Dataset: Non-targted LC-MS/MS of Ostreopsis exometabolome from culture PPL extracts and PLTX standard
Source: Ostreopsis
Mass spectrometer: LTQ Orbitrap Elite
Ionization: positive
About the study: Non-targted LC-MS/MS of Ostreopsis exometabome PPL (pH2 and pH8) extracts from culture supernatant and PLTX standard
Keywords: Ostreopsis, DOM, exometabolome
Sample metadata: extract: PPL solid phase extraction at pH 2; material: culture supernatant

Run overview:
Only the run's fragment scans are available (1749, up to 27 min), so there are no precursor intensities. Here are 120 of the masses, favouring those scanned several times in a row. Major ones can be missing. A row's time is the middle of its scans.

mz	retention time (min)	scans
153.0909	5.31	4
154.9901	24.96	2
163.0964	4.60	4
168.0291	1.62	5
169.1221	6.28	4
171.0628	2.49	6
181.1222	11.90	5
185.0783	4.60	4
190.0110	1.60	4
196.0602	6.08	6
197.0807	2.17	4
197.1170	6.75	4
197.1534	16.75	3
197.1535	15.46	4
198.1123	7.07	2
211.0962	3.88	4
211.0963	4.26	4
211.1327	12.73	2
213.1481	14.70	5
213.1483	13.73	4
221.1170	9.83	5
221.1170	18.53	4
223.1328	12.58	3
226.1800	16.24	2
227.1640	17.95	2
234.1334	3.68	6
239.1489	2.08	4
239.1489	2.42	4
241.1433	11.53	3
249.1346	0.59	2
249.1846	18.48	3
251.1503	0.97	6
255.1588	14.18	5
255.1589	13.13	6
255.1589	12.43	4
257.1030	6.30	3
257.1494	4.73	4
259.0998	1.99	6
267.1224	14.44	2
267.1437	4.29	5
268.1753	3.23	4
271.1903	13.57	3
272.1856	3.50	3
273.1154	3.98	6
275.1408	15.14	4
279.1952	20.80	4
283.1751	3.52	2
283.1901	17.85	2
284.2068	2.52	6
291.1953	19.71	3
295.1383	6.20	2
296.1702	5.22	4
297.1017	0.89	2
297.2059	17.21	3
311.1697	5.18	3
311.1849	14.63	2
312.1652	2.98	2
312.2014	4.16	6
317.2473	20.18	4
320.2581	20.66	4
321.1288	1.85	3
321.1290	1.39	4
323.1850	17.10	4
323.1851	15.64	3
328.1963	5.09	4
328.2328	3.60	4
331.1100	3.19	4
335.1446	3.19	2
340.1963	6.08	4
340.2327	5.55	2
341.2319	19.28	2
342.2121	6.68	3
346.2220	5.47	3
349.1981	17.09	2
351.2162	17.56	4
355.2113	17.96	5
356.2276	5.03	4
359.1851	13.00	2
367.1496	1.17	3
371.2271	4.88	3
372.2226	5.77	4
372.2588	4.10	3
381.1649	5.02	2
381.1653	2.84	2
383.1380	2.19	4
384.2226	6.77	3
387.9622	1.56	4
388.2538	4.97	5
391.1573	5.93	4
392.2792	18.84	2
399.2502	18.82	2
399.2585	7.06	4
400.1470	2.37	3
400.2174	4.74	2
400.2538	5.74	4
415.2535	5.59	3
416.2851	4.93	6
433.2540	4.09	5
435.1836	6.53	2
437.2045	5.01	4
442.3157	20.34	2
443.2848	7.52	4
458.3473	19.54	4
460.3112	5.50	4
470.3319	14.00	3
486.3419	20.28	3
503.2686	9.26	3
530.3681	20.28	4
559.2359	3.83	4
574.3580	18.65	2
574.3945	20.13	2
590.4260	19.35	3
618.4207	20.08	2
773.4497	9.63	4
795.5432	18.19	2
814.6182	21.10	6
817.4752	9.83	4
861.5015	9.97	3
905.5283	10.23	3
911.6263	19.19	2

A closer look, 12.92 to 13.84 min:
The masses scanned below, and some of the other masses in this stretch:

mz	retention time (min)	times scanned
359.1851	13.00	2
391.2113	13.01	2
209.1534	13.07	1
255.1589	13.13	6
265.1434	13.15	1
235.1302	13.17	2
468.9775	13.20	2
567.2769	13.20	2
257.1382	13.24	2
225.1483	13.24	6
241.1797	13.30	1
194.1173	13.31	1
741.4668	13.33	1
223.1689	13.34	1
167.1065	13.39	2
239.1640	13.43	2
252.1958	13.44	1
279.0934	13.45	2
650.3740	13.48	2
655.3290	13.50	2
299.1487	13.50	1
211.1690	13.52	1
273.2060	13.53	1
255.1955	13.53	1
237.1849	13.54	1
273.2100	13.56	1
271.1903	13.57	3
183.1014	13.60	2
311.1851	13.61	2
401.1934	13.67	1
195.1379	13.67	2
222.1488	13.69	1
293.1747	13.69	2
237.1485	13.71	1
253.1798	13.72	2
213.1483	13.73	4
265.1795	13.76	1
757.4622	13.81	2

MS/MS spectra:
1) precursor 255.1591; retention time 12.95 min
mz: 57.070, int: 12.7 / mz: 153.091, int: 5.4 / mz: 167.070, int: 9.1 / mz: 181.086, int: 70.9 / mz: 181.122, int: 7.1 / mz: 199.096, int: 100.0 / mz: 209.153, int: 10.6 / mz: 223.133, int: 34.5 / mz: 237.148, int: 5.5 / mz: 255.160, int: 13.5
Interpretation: Composition C14H23O4+; not identified further.
Assigned peaks: m/z 255.160 precursor; m/z 237.148 C14H21O3+; m/z 223.133 C13H19O3+; m/z 209.153 C13H21O2+; m/z 199.096 C10H15O4+; m/z 181.122 C11H17O2+; m/z 181.086 C10H13O3+; m/z 167.070 C9H11O3+; m/z 153.091 C9H13O2+; m/z 57.070 C4H9+

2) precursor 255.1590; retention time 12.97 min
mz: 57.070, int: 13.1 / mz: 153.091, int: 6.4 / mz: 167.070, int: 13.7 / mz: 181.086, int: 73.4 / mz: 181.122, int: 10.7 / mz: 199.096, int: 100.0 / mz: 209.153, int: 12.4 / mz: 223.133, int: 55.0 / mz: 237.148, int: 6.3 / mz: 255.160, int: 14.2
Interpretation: Composition C14H23O4+; not identified further.
Assigned peaks: m/z 255.160 precursor; m/z 237.148 C14H21O3+; m/z 223.133 C13H19O3+; m/z 209.153 C13H21O2+; m/z 199.096 C10H15O4+; m/z 181.122 C11H17O2+; m/z 181.086 C10H13O3+; m/z 167.070 C9H11O3+; m/z 153.091 C9H13O2+; m/z 57.070 C4H9+

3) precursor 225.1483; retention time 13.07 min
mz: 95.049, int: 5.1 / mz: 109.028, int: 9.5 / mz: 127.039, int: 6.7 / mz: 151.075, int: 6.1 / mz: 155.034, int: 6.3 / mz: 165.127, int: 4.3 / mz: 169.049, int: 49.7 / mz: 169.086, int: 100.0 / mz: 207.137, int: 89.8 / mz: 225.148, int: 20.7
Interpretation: C13H21O3+; most likely C13H20O3 as [M+H]+. No structure assigned.
Assigned peaks: m/z 225.148 precursor; m/z 207.137 C13H19O2+; m/z 169.086 C9H13O3+; m/z 165.127 C11H17O+; m/z 151.075 C9H11O2+; m/z 127.039 C6H7O3+; m/z 109.028 C6H5O2+; m/z 95.049 C6H7O+

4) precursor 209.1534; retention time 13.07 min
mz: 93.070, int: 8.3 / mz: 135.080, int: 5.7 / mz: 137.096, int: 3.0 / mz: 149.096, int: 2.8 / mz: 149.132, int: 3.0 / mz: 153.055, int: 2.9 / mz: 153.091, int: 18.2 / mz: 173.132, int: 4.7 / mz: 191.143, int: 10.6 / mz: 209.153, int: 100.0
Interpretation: Composition C13H21O2+; not identified further.
Assigned peaks: m/z 209.153 precursor; m/z 191.143 C13H19O+; m/z 173.132 C13H17+; m/z 153.091 C9H13O2+; m/z 149.132 C11H17+; m/z 149.096 C10H13O+; m/z 137.096 C9H13O+; m/z 135.080 C9H11O+; m/z 93.070 C7H9+

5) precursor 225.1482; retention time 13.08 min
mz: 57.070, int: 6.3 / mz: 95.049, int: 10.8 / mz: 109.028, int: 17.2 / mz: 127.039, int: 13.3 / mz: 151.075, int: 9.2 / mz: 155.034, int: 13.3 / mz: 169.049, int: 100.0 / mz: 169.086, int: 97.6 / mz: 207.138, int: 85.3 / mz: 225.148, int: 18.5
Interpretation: C13H21O3+; most likely C13H20O3 as [M+H]+. No structure assigned.
Assigned peaks: m/z 225.148 precursor; m/z 207.138 C13H19O2+; m/z 169.086 C9H13O3+; m/z 151.075 C9H11O2+; m/z 127.039 C6H7O3+; m/z 109.028 C6H5O2+; m/z 95.049 C6H7O+; m/z 57.070 C4H9+

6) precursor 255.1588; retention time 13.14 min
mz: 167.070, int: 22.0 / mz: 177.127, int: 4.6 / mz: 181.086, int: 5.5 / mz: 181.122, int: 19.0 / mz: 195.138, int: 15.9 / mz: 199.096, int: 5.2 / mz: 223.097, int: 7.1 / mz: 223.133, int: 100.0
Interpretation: Composition C14H23O4+; not identified further.
Assigned peaks: m/z 223.133 C13H19O3+; m/z 199.096 C10H15O4+; m/z 195.138 C12H19O2+; m/z 181.122 C11H17O2+; m/z 181.086 C10H13O3+; m/z 177.127 C12H17O+; m/z 167.070 C9H11O3+

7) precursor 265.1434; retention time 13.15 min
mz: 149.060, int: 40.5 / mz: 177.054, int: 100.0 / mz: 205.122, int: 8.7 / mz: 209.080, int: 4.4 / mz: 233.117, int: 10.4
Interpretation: Composition C15H21O4+; not identified further.
Assigned peaks: m/z 233.117 C14H17O3+; m/z 209.080 C11H13O4+; m/z 205.122 C13H17O2+; m/z 177.054 C10H9O3+; m/z 149.060 C9H9O2+

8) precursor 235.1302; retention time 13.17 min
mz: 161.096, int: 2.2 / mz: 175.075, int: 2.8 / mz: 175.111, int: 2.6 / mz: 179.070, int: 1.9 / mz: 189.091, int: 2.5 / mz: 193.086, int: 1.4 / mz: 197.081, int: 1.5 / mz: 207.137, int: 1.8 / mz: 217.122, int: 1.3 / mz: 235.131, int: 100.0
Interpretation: Tentative composition C12H20NaO3+. The call may need more than this one scan.

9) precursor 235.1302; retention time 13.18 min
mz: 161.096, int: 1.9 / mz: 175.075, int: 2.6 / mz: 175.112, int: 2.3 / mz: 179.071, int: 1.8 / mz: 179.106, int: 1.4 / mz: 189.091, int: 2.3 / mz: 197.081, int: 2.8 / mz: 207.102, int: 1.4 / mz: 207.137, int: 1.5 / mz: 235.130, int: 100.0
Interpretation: Tentative composition C12H20NaO3+. The call may need more than this one scan.

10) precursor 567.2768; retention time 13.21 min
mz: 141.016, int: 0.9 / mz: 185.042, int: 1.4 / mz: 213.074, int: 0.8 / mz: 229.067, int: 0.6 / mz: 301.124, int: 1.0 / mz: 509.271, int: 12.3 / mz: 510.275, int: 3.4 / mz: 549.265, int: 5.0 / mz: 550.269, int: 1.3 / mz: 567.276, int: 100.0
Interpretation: C27H44NaO11+; most likely C27H44O11 as [M+Na]+. No structure assigned. Likely class: Steroids and steroid derivatives.
Assigned peaks: m/z 567.276 precursor; m/z 549.265 C27H42NaO10+; m/z 509.271 C25H42NaO9+; m/z 229.067 C8H14NaO6+; m/z 213.074 C8H14NaO5+; m/z 185.042 C6H10NaO5+; m/z 141.016 C4H6NaO4+
Ranked candidates for C27H44O11 [M+Na]+: 10% CC12CCC(C3(O)OC(C(=O)O)C(O)C(O)C3O)CC1CCC1C2C(O)CC2(C)C1CCC2(O)C(O)CO; 90% something else

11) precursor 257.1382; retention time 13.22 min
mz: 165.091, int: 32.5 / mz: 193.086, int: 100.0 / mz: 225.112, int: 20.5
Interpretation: C13H21O5+; most likely C13H20O5 as [M+H]+. No structure assigned.
Assigned peaks: m/z 225.112 C12H17O4+; m/z 193.086 C11H13O3+; m/z 165.091 C10H13O2+

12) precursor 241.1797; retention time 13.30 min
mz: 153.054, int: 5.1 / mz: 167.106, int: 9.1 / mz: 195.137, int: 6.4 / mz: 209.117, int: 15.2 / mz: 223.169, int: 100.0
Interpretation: Composition C14H25O3+; not identified further.
Assigned peaks: m/z 223.169 C14H23O2+; m/z 195.137 C12H19O2+; m/z 167.106 C10H15O2+

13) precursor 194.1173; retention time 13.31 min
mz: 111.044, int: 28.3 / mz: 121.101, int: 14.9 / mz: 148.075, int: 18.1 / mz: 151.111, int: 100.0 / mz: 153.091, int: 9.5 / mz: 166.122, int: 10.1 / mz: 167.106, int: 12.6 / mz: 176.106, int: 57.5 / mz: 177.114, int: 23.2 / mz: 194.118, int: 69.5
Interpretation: C11H16NO2+; most likely C11H15NO2 as [M+H]+. No structure assigned.
Assigned peaks: m/z 194.118 precursor; m/z 176.106 C11H14NO+; m/z 167.106 C10H15O2+; m/z 166.122 C10H16NO+; m/z 153.091 C9H13O2+; m/z 151.111 C10H15O+; m/z 148.075 C9H10NO+; m/z 121.101 C9H13+; m/z 111.044 C6H7O2+
Ranked candidates for C11H15NO2 [M+H]+: 20% CC1=C(C=NO)C(=O)C(C(C)C)C=C1; 3% Cc1coc2c1C(=NO)CC(C)(C)C2; 77% something else

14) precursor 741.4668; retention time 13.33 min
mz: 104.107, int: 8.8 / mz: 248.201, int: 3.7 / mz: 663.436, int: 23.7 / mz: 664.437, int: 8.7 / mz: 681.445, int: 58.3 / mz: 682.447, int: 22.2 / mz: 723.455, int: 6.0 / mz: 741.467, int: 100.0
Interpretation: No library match. No confident formula. Precursor loses H2O to 723.455, C2H4O2 to 681.445. Small ions: 104.107 C5H14NO+.

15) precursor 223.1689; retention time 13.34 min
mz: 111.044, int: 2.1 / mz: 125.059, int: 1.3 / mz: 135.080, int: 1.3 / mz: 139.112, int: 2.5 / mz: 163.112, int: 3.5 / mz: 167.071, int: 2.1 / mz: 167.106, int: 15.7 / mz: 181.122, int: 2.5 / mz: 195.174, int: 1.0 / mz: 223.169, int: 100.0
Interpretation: C14H23O2+; most likely C14H22O2 as [M+H]+. No structure assigned.
Assigned peaks: m/z 223.169 precursor; m/z 195.174 C13H23O+; m/z 181.122 C11H17O2+; m/z 167.106 C10H15O2+; m/z 163.112 C11H15O+; m/z 139.112 C9H15O+; m/z 135.080 C9H11O+; m/z 125.059 C7H9O2+; m/z 111.044 C6H7O2+

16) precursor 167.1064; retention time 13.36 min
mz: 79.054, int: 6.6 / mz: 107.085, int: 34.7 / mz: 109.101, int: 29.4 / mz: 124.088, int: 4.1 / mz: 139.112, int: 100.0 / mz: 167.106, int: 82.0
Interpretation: Composition C10H15O2+; not identified further.
Assigned peaks: m/z 167.106 precursor; m/z 139.112 C9H15O+; m/z 109.101 C8H13+; m/z 107.085 C8H11+; m/z 79.054 C6H7+

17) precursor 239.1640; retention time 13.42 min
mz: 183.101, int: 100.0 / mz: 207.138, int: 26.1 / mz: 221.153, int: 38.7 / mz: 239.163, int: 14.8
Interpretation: Composition C14H23O3+; not identified further.
Assigned peaks: m/z 239.163 precursor; m/z 221.153 C14H21O2+; m/z 207.138 C13H19O2+; m/z 183.101 C10H15O3+

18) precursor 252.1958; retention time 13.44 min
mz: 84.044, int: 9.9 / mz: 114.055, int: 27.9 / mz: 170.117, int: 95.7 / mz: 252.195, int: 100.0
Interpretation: Composition C15H26NO2+; not identified further.
Assigned peaks: m/z 252.195 precursor; m/z 170.117 C9H16NO2+; m/z 114.055 C5H8NO2+; m/z 84.044 C4H6NO+

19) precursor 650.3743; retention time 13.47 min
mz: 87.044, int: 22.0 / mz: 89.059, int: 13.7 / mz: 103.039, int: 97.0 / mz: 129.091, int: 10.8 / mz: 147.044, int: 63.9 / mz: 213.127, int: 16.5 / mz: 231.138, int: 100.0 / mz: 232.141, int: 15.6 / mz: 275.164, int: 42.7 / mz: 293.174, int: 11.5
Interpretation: C31H56NO13+; most likely C31H52O13 as [M+NH4]+. No structure assigned.
Assigned peaks: m/z 293.174 C17H25O4+; m/z 275.164 C17H23O3+; m/z 231.138 C15H19O2+; m/z 213.127 C15H17O+; m/z 147.044 C9H7O2+; m/z 129.091 C7H13O2+; m/z 103.039 C4H7O3+; m/z 89.059 C4H9O2+; m/z 87.044 C4H7O2+

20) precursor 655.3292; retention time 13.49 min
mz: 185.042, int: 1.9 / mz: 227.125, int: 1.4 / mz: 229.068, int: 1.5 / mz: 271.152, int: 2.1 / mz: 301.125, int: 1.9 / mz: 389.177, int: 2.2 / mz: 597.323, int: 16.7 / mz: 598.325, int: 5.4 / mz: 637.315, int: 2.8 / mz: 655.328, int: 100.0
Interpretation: Elutes with scan 19, and the two masses fit one molecule, C31H52O13, as [M+NH4]+ there and [M+Na]+ here. That would make the ion C31H52NaO13+.
Assigned peaks: m/z 655.328 precursor; m/z 597.323 C29H50NaO11+; m/z 389.177 C16H30NaO9+; m/z 301.125 C12H22NaO7+; m/z 271.152 C12H24NaO5+; m/z 229.068 C8H14NaO6+; m/z 227.125 C10H20NaO4+; m/z 185.042 C6H10NaO5+

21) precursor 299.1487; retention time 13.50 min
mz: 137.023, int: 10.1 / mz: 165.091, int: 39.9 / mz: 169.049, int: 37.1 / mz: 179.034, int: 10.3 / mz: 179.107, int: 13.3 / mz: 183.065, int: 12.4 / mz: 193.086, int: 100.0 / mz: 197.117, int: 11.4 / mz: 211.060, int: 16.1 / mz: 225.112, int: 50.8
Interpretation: C15H23O6+; most likely C15H22O6 as [M+H]+. No structure assigned.
Assigned peaks: m/z 225.112 C12H17O4+; m/z 211.060 C10H11O5+; m/z 197.117 C11H17O3+; m/z 193.086 C11H13O3+; m/z 183.065 C9H11O4+; m/z 179.107 C11H15O2+; m/z 169.049 C8H9O4+; m/z 165.091 C10H13O2+; m/z 137.023 C7H5O3+

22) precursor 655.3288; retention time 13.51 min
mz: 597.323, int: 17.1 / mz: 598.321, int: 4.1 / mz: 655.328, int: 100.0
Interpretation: Comes out with scan 19, and together they fit one molecule, C31H52O13, as [M+NH4]+ there and [M+Na]+ here. So this ion is probably C31H52NaO13+.
Assigned peaks: m/z 655.328 precursor; m/z 597.323 C29H50NaO11+

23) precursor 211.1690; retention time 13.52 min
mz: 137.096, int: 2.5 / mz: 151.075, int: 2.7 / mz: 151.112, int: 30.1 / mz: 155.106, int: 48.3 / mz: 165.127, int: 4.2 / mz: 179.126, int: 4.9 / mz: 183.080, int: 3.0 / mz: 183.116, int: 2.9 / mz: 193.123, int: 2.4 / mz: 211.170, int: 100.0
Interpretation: C13H23O2+; most likely C13H22O2 as [M+H]+. No structure assigned.
Assigned peaks: m/z 211.170 precursor; m/z 165.127 C11H17O+; m/z 155.106 C9H15O2+; m/z 151.112 C10H15O+; m/z 137.096 C9H13O+

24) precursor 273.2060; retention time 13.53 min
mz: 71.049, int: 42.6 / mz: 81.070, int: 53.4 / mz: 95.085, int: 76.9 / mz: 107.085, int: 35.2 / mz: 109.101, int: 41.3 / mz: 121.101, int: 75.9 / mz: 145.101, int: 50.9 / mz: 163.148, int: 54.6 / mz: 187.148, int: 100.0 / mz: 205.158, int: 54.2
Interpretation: A weak lead: FA 14:1;O2 methyl ester, C15H28O4, [M+H]+.
Assigned peaks: m/z 205.158 C14H21O+; m/z 187.148 C14H19+; m/z 163.148 C12H19+; m/z 145.101 C11H13+; m/z 121.101 C9H13+; m/z 109.101 C8H13+; m/z 107.085 C8H11+; m/z 95.085 C7H11+; m/z 81.070 C6H9+; m/z 71.049 C4H7O+

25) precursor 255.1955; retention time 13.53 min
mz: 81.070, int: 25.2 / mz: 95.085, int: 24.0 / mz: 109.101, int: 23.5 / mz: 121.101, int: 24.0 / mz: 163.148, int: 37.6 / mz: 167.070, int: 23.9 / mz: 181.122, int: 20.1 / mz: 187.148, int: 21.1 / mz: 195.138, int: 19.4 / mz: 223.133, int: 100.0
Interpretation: Composition C15H27O3+; not identified further.
Assigned peaks: m/z 195.138 C12H19O2+; m/z 187.148 C14H19+; m/z 181.122 C11H17O2+; m/z 163.148 C12H19+; m/z 121.101 C9H13+; m/z 109.101 C8H13+; m/z 95.085 C7H11+; m/z 81.070 C6H9+

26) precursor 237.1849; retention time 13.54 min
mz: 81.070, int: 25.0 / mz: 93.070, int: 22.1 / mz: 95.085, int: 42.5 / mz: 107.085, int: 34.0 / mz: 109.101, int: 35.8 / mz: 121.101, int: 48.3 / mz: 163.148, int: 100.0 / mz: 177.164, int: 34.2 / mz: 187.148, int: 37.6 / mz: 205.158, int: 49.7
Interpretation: Appears at about the same time as scan 24, and the two masses fit one molecule, C15H28O4, as [M+H]+ there and [M+H-2H2O]+ here. The ion is then C15H25O2+.
Assigned peaks: m/z 205.158 C14H21O+; m/z 187.148 C14H19+; m/z 177.164 C13H21+; m/z 163.148 C12H19+; m/z 121.101 C9H13+; m/z 109.101 C8H13+; m/z 107.085 C8H11+; m/z 95.085 C7H11+; m/z 93.070 C7H9+; m/z 81.070 C6H9+

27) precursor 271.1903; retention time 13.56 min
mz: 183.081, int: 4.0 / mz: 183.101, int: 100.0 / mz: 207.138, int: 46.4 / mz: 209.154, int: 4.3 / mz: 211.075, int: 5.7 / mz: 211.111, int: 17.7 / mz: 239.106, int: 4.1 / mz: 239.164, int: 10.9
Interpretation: Tentative composition C15H27O4+. This scan alone may not settle the call.
Assigned peaks: m/z 239.164 C14H23O3+; m/z 209.154 C13H21O2+; m/z 207.138 C13H19O2+; m/z 183.101 C10H15O3+

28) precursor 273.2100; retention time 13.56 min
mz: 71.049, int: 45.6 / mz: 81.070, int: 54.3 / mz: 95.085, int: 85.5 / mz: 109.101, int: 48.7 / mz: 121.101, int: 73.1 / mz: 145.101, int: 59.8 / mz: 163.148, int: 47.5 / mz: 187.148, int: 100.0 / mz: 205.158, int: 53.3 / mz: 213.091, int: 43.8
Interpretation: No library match. No confident formula. Small ions: 109.101 C8H13+, 95.085 C7H11+, 81.070 C6H9+, 71.049 C4H7O+.

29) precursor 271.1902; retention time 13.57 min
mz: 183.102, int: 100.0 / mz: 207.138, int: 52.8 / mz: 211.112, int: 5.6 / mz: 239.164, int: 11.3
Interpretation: C15H27O4+; most likely C15H26O4 as [M+H]+. No structure assigned.
Assigned peaks: m/z 239.164 C14H23O3+; m/z 207.138 C13H19O2+; m/z 183.102 C10H15O3+

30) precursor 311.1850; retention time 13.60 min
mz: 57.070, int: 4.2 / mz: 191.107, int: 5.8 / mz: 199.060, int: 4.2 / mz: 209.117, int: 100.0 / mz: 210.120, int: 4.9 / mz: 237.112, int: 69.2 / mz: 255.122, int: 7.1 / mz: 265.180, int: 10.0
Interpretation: C17H27O5+; most likely C17H26O5 as [M+H]+. No structure assigned.
Assigned peaks: m/z 265.180 C16H25O3+; m/z 255.122 C13H19O5+; m/z 237.112 C13H17O4+; m/z 209.117 C12H17O3+; m/z 199.060 C9H11O5+; m/z 191.107 C12H15O2+; m/z 57.070 C4H9+

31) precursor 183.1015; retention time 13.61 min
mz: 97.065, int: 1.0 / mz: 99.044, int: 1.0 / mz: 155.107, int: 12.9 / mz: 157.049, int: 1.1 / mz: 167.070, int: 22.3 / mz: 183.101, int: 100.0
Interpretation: Composition C10H15O3+; not identified further.
Assigned peaks: m/z 183.101 precursor; m/z 167.070 C9H11O3+; m/z 155.107 C9H15O2+; m/z 99.044 C5H7O2+; m/z 97.065 C6H9O+

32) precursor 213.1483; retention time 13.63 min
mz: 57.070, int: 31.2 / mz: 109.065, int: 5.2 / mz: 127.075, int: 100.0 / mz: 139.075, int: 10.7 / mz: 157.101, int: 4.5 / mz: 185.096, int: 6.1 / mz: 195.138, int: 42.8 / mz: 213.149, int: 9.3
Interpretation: Composition C12H21O3+; not identified further.
Assigned peaks: m/z 213.149 precursor; m/z 195.138 C12H19O2+; m/z 139.075 C8H11O2+; m/z 127.075 C7H11O2+; m/z 109.065 C7H9O+; m/z 57.070 C4H9+

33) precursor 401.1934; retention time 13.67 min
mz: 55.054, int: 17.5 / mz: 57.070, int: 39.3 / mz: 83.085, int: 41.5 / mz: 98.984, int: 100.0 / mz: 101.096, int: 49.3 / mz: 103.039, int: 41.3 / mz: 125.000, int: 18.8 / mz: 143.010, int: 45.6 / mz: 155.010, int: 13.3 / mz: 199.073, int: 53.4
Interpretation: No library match. Candidate ion formulas, none certain: C16H34O9P+ 0.76; C21H30NaO6+ 0.19. Top candidate: [M+H]+ of C16H33O9P. Under C16H34O9P+: assigned product ions: 199.073 C6H16O5P+, 155.010 C3H8O5P+, 143.010 C2H8O5P+, 125.000 C2H6O4P+, 103.039 C4H7O3+, 101.096 C6H13O+, 98.984 H4O4P+, 83.085 C6H11+, 57.070 C4H9+, 55.054 C4H7+.

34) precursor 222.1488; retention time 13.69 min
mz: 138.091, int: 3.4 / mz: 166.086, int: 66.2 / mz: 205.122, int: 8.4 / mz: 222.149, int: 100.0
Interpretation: Composition C13H20NO2+; not identified further.
Assigned peaks: m/z 222.149 precursor; m/z 205.122 C13H17O2+; m/z 166.086 C9H12NO2+; m/z 138.091 C8H12NO+

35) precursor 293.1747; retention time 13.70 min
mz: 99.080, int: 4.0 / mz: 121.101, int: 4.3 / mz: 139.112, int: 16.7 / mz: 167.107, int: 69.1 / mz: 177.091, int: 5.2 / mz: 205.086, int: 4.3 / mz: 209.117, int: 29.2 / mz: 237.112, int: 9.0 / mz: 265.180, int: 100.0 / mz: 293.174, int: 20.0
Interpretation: Composition C17H25O4+; not identified further.
Assigned peaks: m/z 293.174 precursor; m/z 265.180 C16H25O3+; m/z 237.112 C13H17O4+; m/z 209.117 C12H17O3+; m/z 205.086 C12H13O3+; m/z 177.091 C11H13O2+; m/z 167.107 C10H15O2+; m/z 139.112 C9H15O+; m/z 121.101 C9H13+; m/z 99.080 C6H11O+

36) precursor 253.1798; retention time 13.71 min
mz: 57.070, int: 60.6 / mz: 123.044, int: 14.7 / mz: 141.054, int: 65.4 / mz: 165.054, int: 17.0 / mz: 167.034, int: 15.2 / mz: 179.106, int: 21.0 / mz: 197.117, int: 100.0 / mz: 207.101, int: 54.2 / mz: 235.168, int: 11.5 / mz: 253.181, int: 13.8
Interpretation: Composition C15H25O3+; not identified further.
Assigned peaks: m/z 253.181 precursor; m/z 235.168 C15H23O2+; m/z 197.117 C11H17O3+; m/z 179.106 C11H15O2+; m/z 141.054 C7H9O3+; m/z 123.044 C7H7O2+; m/z 57.070 C4H9+

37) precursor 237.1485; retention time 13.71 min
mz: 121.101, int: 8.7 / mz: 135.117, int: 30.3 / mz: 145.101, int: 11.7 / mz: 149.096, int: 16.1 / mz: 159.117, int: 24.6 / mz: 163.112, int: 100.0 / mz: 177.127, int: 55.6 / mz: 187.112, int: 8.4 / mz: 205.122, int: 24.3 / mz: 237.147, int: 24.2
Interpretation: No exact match. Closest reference: Methyl jasmonate, CCC=CCC1C(=O)CCC1CC(=O)OC ([M+H]+ 225.1485), shifted by +12.0000 (+C). So [M+H]+ of C14H20O3. The scaffold is a hypothesis.
Assigned peaks: m/z 237.147 precursor; m/z 205.122 C13H17O2+; m/z 187.112 C13H15O+; m/z 177.127 C12H17O+; m/z 163.112 C11H15O+; m/z 159.117 C12H15+; m/z 149.096 C10H13O+; m/z 145.101 C11H13+; m/z 135.117 C10H15+; m/z 121.101 C9H13+

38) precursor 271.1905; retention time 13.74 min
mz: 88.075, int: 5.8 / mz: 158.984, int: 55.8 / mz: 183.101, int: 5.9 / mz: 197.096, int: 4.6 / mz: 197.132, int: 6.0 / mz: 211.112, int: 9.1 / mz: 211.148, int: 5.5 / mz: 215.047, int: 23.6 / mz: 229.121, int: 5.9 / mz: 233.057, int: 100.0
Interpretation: Composition C15H27O4+; not identified further. This scan alone may not settle the call.

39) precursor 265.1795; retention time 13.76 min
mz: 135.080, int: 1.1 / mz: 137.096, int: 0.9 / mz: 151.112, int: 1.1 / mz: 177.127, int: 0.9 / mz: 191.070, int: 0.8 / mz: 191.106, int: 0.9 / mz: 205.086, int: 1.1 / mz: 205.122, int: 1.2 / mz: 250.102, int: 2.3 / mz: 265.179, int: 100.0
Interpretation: Composition C16H25O3+; not identified further.
Assigned peaks: m/z 265.179 precursor; m/z 205.122 C13H17O2+; m/z 191.106 C12H15O2+; m/z 177.127 C12H17O+; m/z 151.112 C10H15O+; m/z 137.096 C9H13O+; m/z 135.080 C9H11O+

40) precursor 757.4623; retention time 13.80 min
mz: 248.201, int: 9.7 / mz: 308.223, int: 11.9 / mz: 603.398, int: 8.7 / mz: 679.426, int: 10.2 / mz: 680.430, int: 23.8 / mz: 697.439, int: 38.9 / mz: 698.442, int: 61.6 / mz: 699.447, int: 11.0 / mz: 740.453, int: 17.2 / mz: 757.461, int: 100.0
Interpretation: Tentative composition C42H65N2O10+. This scan alone may not settle the call.

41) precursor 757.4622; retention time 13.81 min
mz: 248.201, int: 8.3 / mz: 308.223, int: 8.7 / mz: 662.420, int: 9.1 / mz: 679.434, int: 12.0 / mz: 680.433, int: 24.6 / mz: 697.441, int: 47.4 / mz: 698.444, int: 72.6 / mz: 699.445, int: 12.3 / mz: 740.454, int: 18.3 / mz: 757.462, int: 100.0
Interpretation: Tentative composition C42H65N2O10+. This scan alone may not settle the call.

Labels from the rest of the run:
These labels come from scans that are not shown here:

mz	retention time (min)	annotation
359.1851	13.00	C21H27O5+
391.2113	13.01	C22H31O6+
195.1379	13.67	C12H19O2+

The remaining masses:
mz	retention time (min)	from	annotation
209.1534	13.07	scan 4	C13H21O2+
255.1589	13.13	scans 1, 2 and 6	C14H23O4+
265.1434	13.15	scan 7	C15H21O4+
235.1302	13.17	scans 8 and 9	tentatively C12H20NaO3+
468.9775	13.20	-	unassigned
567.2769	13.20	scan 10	probably C27H44O11 [M+Na]+
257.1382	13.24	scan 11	probably C13H20O5 [M+H]+
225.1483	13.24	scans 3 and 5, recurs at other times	probably C13H20O3 [M+H]+ (perhaps background, or a peak's tail)
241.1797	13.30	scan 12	C14H25O3+
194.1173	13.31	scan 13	probably C11H15NO2 [M+H]+
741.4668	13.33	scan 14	unassigned
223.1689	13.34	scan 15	probably C14H22O2 [M+H]+
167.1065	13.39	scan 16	C10H15O2+
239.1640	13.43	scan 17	C14H23O3+
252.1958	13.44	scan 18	C15H26NO2+
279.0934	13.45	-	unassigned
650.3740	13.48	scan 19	probably C31H52O13 [M+NH4]+
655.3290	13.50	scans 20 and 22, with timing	probably [M+Na]+ of the molecule that gives 650.3740 (C31H52O13)
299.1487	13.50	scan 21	probably C15H22O6 [M+H]+
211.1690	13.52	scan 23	probably C13H22O2 [M+H]+
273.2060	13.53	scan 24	tentatively FA 14:1;O2 methyl ester, C15H28O4 [M+H]+
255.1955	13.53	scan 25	C15H27O3+
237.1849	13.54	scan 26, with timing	probably [M+H-2H2O]+ of the molecule that gives 273.2060 (tentatively FA 14:1;O2 methyl ester)
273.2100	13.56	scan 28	unassigned
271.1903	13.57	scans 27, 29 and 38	probably C15H26O4 [M+H]+
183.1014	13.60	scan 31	C10H15O3+
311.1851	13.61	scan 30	probably C17H26O5 [M+H]+
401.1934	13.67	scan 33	unassigned
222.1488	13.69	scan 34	C13H20NO2+
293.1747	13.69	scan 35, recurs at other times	C17H25O4+ (perhaps background, or a peak's tail)
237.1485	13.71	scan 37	probably C14H20O3 [M+H]+
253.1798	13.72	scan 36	C15H25O3+
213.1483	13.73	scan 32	C12H21O3+
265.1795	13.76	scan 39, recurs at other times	C16H25O3+ (perhaps background, or a peak's tail)
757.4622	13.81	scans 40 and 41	tentatively C42H65N2O10+

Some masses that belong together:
- At 13.48 min, 2 masses probably come from one molecule, C31H52O13: 650.3740 [M+NH4]+ and 655.3290 [M+Na]+.
- At 13.53 min, 2 masses probably come from one molecule, tentatively FA 14:1;O2 methyl ester (C15H28O4): 273.2060 [M+H]+ and 237.1849 [M+H-2H2O]+.